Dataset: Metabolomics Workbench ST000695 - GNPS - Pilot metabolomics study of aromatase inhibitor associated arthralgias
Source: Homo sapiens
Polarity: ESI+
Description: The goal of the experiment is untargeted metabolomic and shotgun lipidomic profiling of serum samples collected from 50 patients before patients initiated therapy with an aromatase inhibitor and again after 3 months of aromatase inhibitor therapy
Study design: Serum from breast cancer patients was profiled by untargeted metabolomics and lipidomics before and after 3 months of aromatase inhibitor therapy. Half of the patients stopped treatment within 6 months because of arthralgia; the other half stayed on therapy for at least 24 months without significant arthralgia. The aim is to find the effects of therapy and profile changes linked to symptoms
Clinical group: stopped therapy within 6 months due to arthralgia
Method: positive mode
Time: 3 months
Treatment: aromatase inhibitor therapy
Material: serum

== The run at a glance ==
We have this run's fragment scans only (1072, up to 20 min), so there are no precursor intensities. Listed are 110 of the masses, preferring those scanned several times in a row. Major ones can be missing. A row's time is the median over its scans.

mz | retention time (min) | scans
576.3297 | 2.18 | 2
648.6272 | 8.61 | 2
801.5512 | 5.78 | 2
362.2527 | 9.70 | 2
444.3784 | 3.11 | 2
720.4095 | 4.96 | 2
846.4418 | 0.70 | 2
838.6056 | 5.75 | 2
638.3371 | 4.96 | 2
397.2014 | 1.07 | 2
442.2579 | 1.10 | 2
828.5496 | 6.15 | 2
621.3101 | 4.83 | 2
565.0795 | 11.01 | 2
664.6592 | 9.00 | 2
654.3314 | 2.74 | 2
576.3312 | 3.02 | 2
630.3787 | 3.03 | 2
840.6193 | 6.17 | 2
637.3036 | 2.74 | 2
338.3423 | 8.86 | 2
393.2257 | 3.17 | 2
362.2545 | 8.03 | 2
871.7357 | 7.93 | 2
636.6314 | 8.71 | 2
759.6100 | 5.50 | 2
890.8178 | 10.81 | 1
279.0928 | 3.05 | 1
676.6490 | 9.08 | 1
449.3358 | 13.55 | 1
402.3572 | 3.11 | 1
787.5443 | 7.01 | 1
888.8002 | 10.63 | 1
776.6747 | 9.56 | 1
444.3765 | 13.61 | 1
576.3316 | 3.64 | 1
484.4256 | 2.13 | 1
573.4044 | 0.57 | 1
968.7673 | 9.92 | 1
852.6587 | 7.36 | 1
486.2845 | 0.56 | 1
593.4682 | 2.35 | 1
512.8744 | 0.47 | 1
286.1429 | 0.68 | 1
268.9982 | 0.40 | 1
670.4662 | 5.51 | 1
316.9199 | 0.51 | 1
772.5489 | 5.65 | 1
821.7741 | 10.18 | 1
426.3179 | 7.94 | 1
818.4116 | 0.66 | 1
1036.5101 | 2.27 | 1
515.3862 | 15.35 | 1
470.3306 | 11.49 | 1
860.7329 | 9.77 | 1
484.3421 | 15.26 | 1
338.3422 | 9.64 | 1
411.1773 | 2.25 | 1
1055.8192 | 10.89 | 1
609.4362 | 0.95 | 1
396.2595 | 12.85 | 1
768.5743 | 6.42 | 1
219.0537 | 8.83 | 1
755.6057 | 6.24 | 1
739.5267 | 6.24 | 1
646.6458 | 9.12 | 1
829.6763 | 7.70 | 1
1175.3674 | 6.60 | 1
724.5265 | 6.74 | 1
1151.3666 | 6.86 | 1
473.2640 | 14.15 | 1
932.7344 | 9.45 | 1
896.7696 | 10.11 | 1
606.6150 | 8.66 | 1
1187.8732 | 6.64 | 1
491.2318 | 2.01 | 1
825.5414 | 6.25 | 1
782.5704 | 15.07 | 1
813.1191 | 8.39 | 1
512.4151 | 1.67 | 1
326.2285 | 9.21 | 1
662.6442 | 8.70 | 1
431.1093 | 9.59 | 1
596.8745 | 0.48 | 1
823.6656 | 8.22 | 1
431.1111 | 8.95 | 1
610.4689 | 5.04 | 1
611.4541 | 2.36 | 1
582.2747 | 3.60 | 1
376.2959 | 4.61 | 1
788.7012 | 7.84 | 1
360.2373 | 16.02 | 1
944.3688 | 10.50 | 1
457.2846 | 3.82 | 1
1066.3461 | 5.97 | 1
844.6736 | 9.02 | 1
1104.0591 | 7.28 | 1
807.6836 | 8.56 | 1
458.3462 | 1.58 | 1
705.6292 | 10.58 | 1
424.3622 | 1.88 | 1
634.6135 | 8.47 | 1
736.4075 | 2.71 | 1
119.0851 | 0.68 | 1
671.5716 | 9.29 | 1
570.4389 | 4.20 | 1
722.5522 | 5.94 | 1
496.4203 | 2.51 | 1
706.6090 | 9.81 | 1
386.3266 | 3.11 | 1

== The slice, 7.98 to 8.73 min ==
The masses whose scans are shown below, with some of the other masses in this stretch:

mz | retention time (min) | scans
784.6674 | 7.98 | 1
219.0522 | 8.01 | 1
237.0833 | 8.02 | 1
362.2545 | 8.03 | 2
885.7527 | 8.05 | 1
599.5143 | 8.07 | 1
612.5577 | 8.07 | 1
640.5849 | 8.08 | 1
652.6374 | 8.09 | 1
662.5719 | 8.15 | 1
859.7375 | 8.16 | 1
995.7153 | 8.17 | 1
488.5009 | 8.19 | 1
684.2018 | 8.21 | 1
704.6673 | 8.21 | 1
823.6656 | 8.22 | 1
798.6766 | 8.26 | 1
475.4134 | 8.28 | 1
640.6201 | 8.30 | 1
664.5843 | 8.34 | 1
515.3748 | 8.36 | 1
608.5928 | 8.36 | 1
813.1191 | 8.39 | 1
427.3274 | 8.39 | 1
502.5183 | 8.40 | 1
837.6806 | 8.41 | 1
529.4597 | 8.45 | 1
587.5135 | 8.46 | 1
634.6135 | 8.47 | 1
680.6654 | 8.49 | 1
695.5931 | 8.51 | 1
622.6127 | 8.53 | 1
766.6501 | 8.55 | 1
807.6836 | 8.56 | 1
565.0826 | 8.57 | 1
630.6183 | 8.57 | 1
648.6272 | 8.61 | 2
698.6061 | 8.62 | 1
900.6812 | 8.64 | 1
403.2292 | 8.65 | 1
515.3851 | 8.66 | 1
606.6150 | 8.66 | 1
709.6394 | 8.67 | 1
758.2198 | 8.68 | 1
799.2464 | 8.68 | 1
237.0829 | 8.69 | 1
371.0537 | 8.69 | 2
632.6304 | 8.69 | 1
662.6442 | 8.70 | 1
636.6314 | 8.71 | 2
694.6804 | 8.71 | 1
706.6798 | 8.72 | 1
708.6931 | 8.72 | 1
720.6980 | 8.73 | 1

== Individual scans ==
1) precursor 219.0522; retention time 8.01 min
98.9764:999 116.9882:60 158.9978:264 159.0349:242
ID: Likely metal adduct ion.

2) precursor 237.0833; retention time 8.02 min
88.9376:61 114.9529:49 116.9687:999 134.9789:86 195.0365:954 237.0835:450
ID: Likely inorganic or metal-containing ion.

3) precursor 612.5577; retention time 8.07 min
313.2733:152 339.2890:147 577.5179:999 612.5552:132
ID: C37H74NO5+; most likely C37H70O5 as [M+NH4]+. No structure assigned. Likely class: Glycerolipids.
Peak formulas, by exact mass:
- 313.2733 = C19H37O3+
- 339.2890 = C21H39O3+
- 577.5179 = C37H69O4+ (H2O + NH3 lost)
- 612.5552 = C37H74NO5+ precursor

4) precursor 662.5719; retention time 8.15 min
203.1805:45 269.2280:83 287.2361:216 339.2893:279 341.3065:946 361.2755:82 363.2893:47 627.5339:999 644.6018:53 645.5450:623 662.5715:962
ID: [M+NH4]+ of DG 38:4, C41H72O5 (rule-based lipid annotation).
Peak formulas, by exact mass:
- 203.1805 = C15H23+
- 269.2280 = C20H29+
- 287.2361 = C20H31O+
- 339.2893 = C21H39O3+
- 341.3065 = C21H41O3+
- 361.2755 = C23H37O3+
- 363.2893 = C23H39O3+
- 627.5339 = C41H71O4+ (H2O + NH3 lost)
- 645.5450 = C41H73O5+ (NH3 lost)
- 662.5715 = C41H76NO5+ precursor

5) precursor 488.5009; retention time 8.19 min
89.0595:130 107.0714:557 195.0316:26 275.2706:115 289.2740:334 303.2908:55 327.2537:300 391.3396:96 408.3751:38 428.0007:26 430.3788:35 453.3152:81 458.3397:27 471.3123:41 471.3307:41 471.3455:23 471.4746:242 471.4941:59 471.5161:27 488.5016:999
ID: Ion formula probably C30H66NO3+.
Peak formulas, by exact mass:
- 107.0714 = C4H11O3+
- 289.2740 = C17H37O3+
- 303.2908 = C18H39O3+
- 488.5016 = C30H66NO3+ precursor
Structure candidates for C30H62O3 [M+NH4]+, most likely first:
- 21% 1-[2-(2-tridecoxyethoxy)ethoxy]tridecane, CCCCCCCCCCCCCOCCOCCOCCCCCCCCCCCCC
- 11% CCCCCCCCCCCCCCCCCCCCCCCCCCOCCOCCO (in silico)
- 68% not listed

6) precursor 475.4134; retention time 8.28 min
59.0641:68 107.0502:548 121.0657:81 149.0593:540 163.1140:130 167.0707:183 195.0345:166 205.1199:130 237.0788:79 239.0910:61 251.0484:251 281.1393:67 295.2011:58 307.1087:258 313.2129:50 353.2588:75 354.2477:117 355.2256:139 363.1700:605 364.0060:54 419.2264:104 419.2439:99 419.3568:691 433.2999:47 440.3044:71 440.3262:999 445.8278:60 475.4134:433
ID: C31H55O3+; most likely C31H54O3 as [M+H]+. No structure assigned.

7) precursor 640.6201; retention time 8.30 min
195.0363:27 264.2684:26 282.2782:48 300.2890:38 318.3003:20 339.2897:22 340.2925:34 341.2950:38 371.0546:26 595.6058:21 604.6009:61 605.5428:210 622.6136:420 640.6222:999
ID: Tentatively the lipid Cer 40:0;O3 (C40H81NO4, [M+H]+).
Peak formulas, by exact mass:
- 264.2684 = C18H34N+
- 282.2782 = C18H36NO+
- 300.2890 = C18H38NO2+
- 318.3003 = C18H40NO3+
- 339.2897 = C21H39O3+
- 595.6058 = C39H79O3+ (CH3NO lost)
- 604.6009 = C40H78NO2+ (2 H2O lost)
- 622.6136 = C40H80NO3+ (H2O lost)
- 640.6222 = C40H82NO4+ precursor

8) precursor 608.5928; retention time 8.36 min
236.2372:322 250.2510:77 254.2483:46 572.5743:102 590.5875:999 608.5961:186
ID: Tentatively the lipid Cer 39:1;O2 (C39H77NO3, [M+H]+).
Peak formulas, by exact mass:
- 236.2372 = C16H30N+
- 254.2483 = C16H32NO+
- 572.5743 = C39H74NO+ (2 H2O lost)
- 590.5875 = C39H76NO2+ (H2O lost)
- 608.5961 = C39H78NO3+ precursor

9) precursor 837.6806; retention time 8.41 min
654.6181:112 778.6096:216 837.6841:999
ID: Probably SM 42:1;O2, C47H95N2O6P, as [M+Na]+.
Peak formulas, by exact mass:
- 778.6096 = C44H86NNaO6P+ (C3H9N lost)
- 837.6841 = C47H95N2NaO6P+ precursor

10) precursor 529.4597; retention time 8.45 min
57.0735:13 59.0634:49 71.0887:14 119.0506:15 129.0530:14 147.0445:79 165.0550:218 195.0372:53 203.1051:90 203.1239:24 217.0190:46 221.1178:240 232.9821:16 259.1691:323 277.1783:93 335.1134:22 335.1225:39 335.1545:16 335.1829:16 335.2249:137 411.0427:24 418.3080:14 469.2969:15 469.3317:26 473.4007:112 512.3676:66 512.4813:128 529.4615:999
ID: [M+H]+ of C35H60O3; a weak lead is CCCCCCCCCCCCCCCCCCOC(=O)C=Cc1cc(C(C)(C)C)c(O)c(C(C)(C)C)c1 or something close to it. This scan alone may not settle the call.
Peak formulas, by exact mass:
- 147.0445 = C9H7O2+
- 165.0550 = C9H9O3+
- 221.1178 = C13H17O3+
- 259.1691 = C17H23O2+
- 473.4007 = C31H53O3+ (C4H8 lost)
- 529.4615 = C35H61O3+ precursor

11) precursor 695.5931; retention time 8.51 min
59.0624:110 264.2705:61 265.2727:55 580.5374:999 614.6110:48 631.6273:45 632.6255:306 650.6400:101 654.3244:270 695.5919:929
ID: Ion formula probably C41H79N2O6+. Another ion of the same compound would help confirm this.
Peak formulas, by exact mass:
- 264.2705 = C18H34N+
- 580.5374 = C39H68N2O+•
- 695.5919 = C41H79N2O6+ precursor

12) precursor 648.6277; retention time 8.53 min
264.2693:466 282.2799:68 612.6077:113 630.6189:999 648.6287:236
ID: ceramide; Cer 18:1;O2/24:1; C42H81NO3; [M+H]+. Double-bond positions are not determined.
Peak formulas, by exact mass:
- 264.2693 = C18H34N+
- 282.2799 = C18H36NO+
- 612.6077 = C42H78NO+ (2 H2O lost)
- 630.6189 = C42H80NO2+ (H2O lost)
- 648.6287 = C42H82NO3+ precursor

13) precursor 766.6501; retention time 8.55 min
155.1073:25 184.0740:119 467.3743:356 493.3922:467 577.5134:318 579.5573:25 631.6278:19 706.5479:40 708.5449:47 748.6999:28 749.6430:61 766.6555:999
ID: Ion formula probably C46H88NO7+.
Peak formulas, by exact mass:
- 155.1073 = C9H15O2+
- 467.3743 = C28H51O5+
- 493.3922 = C30H53O5+
- 766.6555 = C46H88NO7+ precursor

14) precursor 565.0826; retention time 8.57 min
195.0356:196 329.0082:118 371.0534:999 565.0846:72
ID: Tentative formulas, best first: C27H22N2O8PS+, score 0.11.

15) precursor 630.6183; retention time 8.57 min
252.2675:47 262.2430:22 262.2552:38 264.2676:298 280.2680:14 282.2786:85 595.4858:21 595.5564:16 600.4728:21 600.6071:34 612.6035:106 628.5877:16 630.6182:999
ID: Appears at about the same time as scan 12, and the two masses fit one molecule, C42H81NO3, as [M+H]+ there and [M+H-H2O]+ here. That would make the ion C42H80NO2+.
Peak formulas, by exact mass:
- 262.2552 = C18H32N+
- 264.2676 = C18H34N+
- 282.2786 = C18H36NO+
- 600.6071 = C41H78NO+ (CH2O lost)
- 630.6182 = C42H80NO2+ precursor

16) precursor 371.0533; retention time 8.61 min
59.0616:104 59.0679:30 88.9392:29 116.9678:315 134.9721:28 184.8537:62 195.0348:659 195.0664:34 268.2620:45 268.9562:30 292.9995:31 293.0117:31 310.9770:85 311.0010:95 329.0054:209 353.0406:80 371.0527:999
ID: Likely metal adduct ion.

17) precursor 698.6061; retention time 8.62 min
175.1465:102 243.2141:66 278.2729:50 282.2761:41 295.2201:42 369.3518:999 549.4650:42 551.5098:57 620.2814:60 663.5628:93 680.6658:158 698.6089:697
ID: C45H80NO4+; most likely C45H76O4 as [M+NH4]+. No structure assigned. Likely class: Steroids and steroid derivatives. This scan alone may not settle the call.
Peak formulas, by exact mass:
- 369.3518 = C27H45+
- 698.6089 = C45H80NO4+ precursor

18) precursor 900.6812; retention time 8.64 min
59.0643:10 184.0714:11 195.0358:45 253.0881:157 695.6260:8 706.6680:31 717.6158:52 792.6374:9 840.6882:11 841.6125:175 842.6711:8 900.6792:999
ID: C52H96NNaO7P+; most likely C52H96NO7P as [M+Na]+. No structure assigned. Likely class: Glycerophospholipids.
Peak formulas, by exact mass:
- 253.0881 = C16H13O3+
- 841.6125 = C49H87NaO7P+ (C3H9N lost)
- 900.6792 = C52H96NNaO7P+ precursor

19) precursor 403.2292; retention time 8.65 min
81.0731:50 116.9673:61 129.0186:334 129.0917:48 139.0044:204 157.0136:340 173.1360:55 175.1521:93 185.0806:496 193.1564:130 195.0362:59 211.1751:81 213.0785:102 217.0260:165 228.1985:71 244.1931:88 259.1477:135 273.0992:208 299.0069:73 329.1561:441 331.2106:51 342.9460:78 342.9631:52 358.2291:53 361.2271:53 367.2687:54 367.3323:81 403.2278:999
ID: Fragments with one fitting formula: 129.0917 C7H13O2+.

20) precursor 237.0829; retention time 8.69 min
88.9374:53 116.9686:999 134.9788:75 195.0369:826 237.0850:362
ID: Likely inorganic or metal-containing ion.

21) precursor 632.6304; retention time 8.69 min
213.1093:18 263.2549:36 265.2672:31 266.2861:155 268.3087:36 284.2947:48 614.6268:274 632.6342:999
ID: Composition C42H82NO2+; not identified further.
Peak formulas, by exact mass:
- 266.2861 = C18H36N+
- 284.2947 = C18H38NO+
- 614.6268 = C42H80NO+ (H2O lost)
- 632.6342 = C42H82NO2+ precursor

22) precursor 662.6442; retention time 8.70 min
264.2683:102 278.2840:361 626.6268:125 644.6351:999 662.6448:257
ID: Tentatively the lipid Cer 43:2;O2 (C43H83NO3, [M+H]+).
Peak formulas, by exact mass:
- 264.2683 = C18H34N+
- 278.2840 = C19H36N+
- 626.6268 = C43H80NO+ (2 H2O lost)
- 644.6351 = C43H82NO2+ (H2O lost)
- 662.6448 = C43H84NO3+ precursor

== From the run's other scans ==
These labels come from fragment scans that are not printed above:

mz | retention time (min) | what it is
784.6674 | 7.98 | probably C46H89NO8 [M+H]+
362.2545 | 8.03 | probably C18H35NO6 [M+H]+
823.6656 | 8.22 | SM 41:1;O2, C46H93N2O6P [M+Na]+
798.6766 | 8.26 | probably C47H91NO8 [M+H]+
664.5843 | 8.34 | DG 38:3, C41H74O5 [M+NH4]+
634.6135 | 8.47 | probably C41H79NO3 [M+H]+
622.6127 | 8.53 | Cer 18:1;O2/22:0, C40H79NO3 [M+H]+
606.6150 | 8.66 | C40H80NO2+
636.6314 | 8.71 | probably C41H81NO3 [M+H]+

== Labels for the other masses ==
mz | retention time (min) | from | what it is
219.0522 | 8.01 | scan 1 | probably a metal adduct ion
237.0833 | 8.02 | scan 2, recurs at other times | probably an inorganic or metal-containing ion (perhaps background, or a peak's tail)
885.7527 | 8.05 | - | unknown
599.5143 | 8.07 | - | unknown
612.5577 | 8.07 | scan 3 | probably C37H70O5 [M+NH4]+
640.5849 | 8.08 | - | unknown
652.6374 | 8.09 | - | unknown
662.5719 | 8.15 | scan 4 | DG 38:4, C41H72O5 [M+NH4]+
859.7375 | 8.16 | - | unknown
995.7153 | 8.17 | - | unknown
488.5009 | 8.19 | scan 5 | tentatively C30H66NO3+
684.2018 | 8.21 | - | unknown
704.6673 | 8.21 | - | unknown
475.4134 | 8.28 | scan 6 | probably C31H54O3 [M+H]+
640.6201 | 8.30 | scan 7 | tentatively Cer 40:0;O3, C40H81NO4 [M+H]+
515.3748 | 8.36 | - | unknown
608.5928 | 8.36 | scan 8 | tentatively Cer 39:1;O2, C39H77NO3 [M+H]+
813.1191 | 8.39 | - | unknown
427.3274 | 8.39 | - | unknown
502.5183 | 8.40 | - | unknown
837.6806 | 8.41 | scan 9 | likely SM 42:1;O2, C47H95N2O6P [M+Na]+
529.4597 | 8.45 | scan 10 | tentatively CCCCCCCCCCCCCCCCCCOC(=O)C=Cc1cc(C(C)(C)C)c(O)c(C(C)(C)C)c1 or an isomer, C35H60O3 [M+H]+, usually a lab contaminant
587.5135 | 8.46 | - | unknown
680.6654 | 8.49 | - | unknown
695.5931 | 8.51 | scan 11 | tentatively C41H79N2O6+
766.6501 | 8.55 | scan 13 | tentatively C46H88NO7+
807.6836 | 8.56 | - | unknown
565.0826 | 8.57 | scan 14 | unknown
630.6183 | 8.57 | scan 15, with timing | probably [M+H-H2O]+ of the molecule that gives 648.6272 (Cer 18:1;O2/24:1)
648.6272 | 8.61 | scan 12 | Cer 18:1;O2/24:1, C42H81NO3 [M+H]+
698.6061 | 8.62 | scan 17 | probably C45H76O4 [M+NH4]+
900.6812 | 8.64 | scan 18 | probably C52H96NO7P [M+Na]+
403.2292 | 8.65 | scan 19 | unknown
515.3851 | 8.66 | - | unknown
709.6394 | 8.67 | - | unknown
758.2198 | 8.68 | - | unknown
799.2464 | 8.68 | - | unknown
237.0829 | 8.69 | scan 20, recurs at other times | probably an inorganic or metal-containing ion (perhaps background, or a peak's tail)
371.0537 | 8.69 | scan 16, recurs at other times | probably a metal adduct ion (perhaps background, or a peak's tail)
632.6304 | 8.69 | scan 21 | C42H82NO2+
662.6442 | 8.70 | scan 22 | tentatively Cer 43:2;O2, C43H83NO3 [M+H]+
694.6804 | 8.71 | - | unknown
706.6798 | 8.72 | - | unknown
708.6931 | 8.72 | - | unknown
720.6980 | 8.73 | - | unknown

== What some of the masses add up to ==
- At 8.61 min, 2 masses probably come from one molecule, Cer 18:1;O2/24:1 (C42H81NO3): 648.6272 [M+H]+ and 630.6183 [M+H-H2O]+.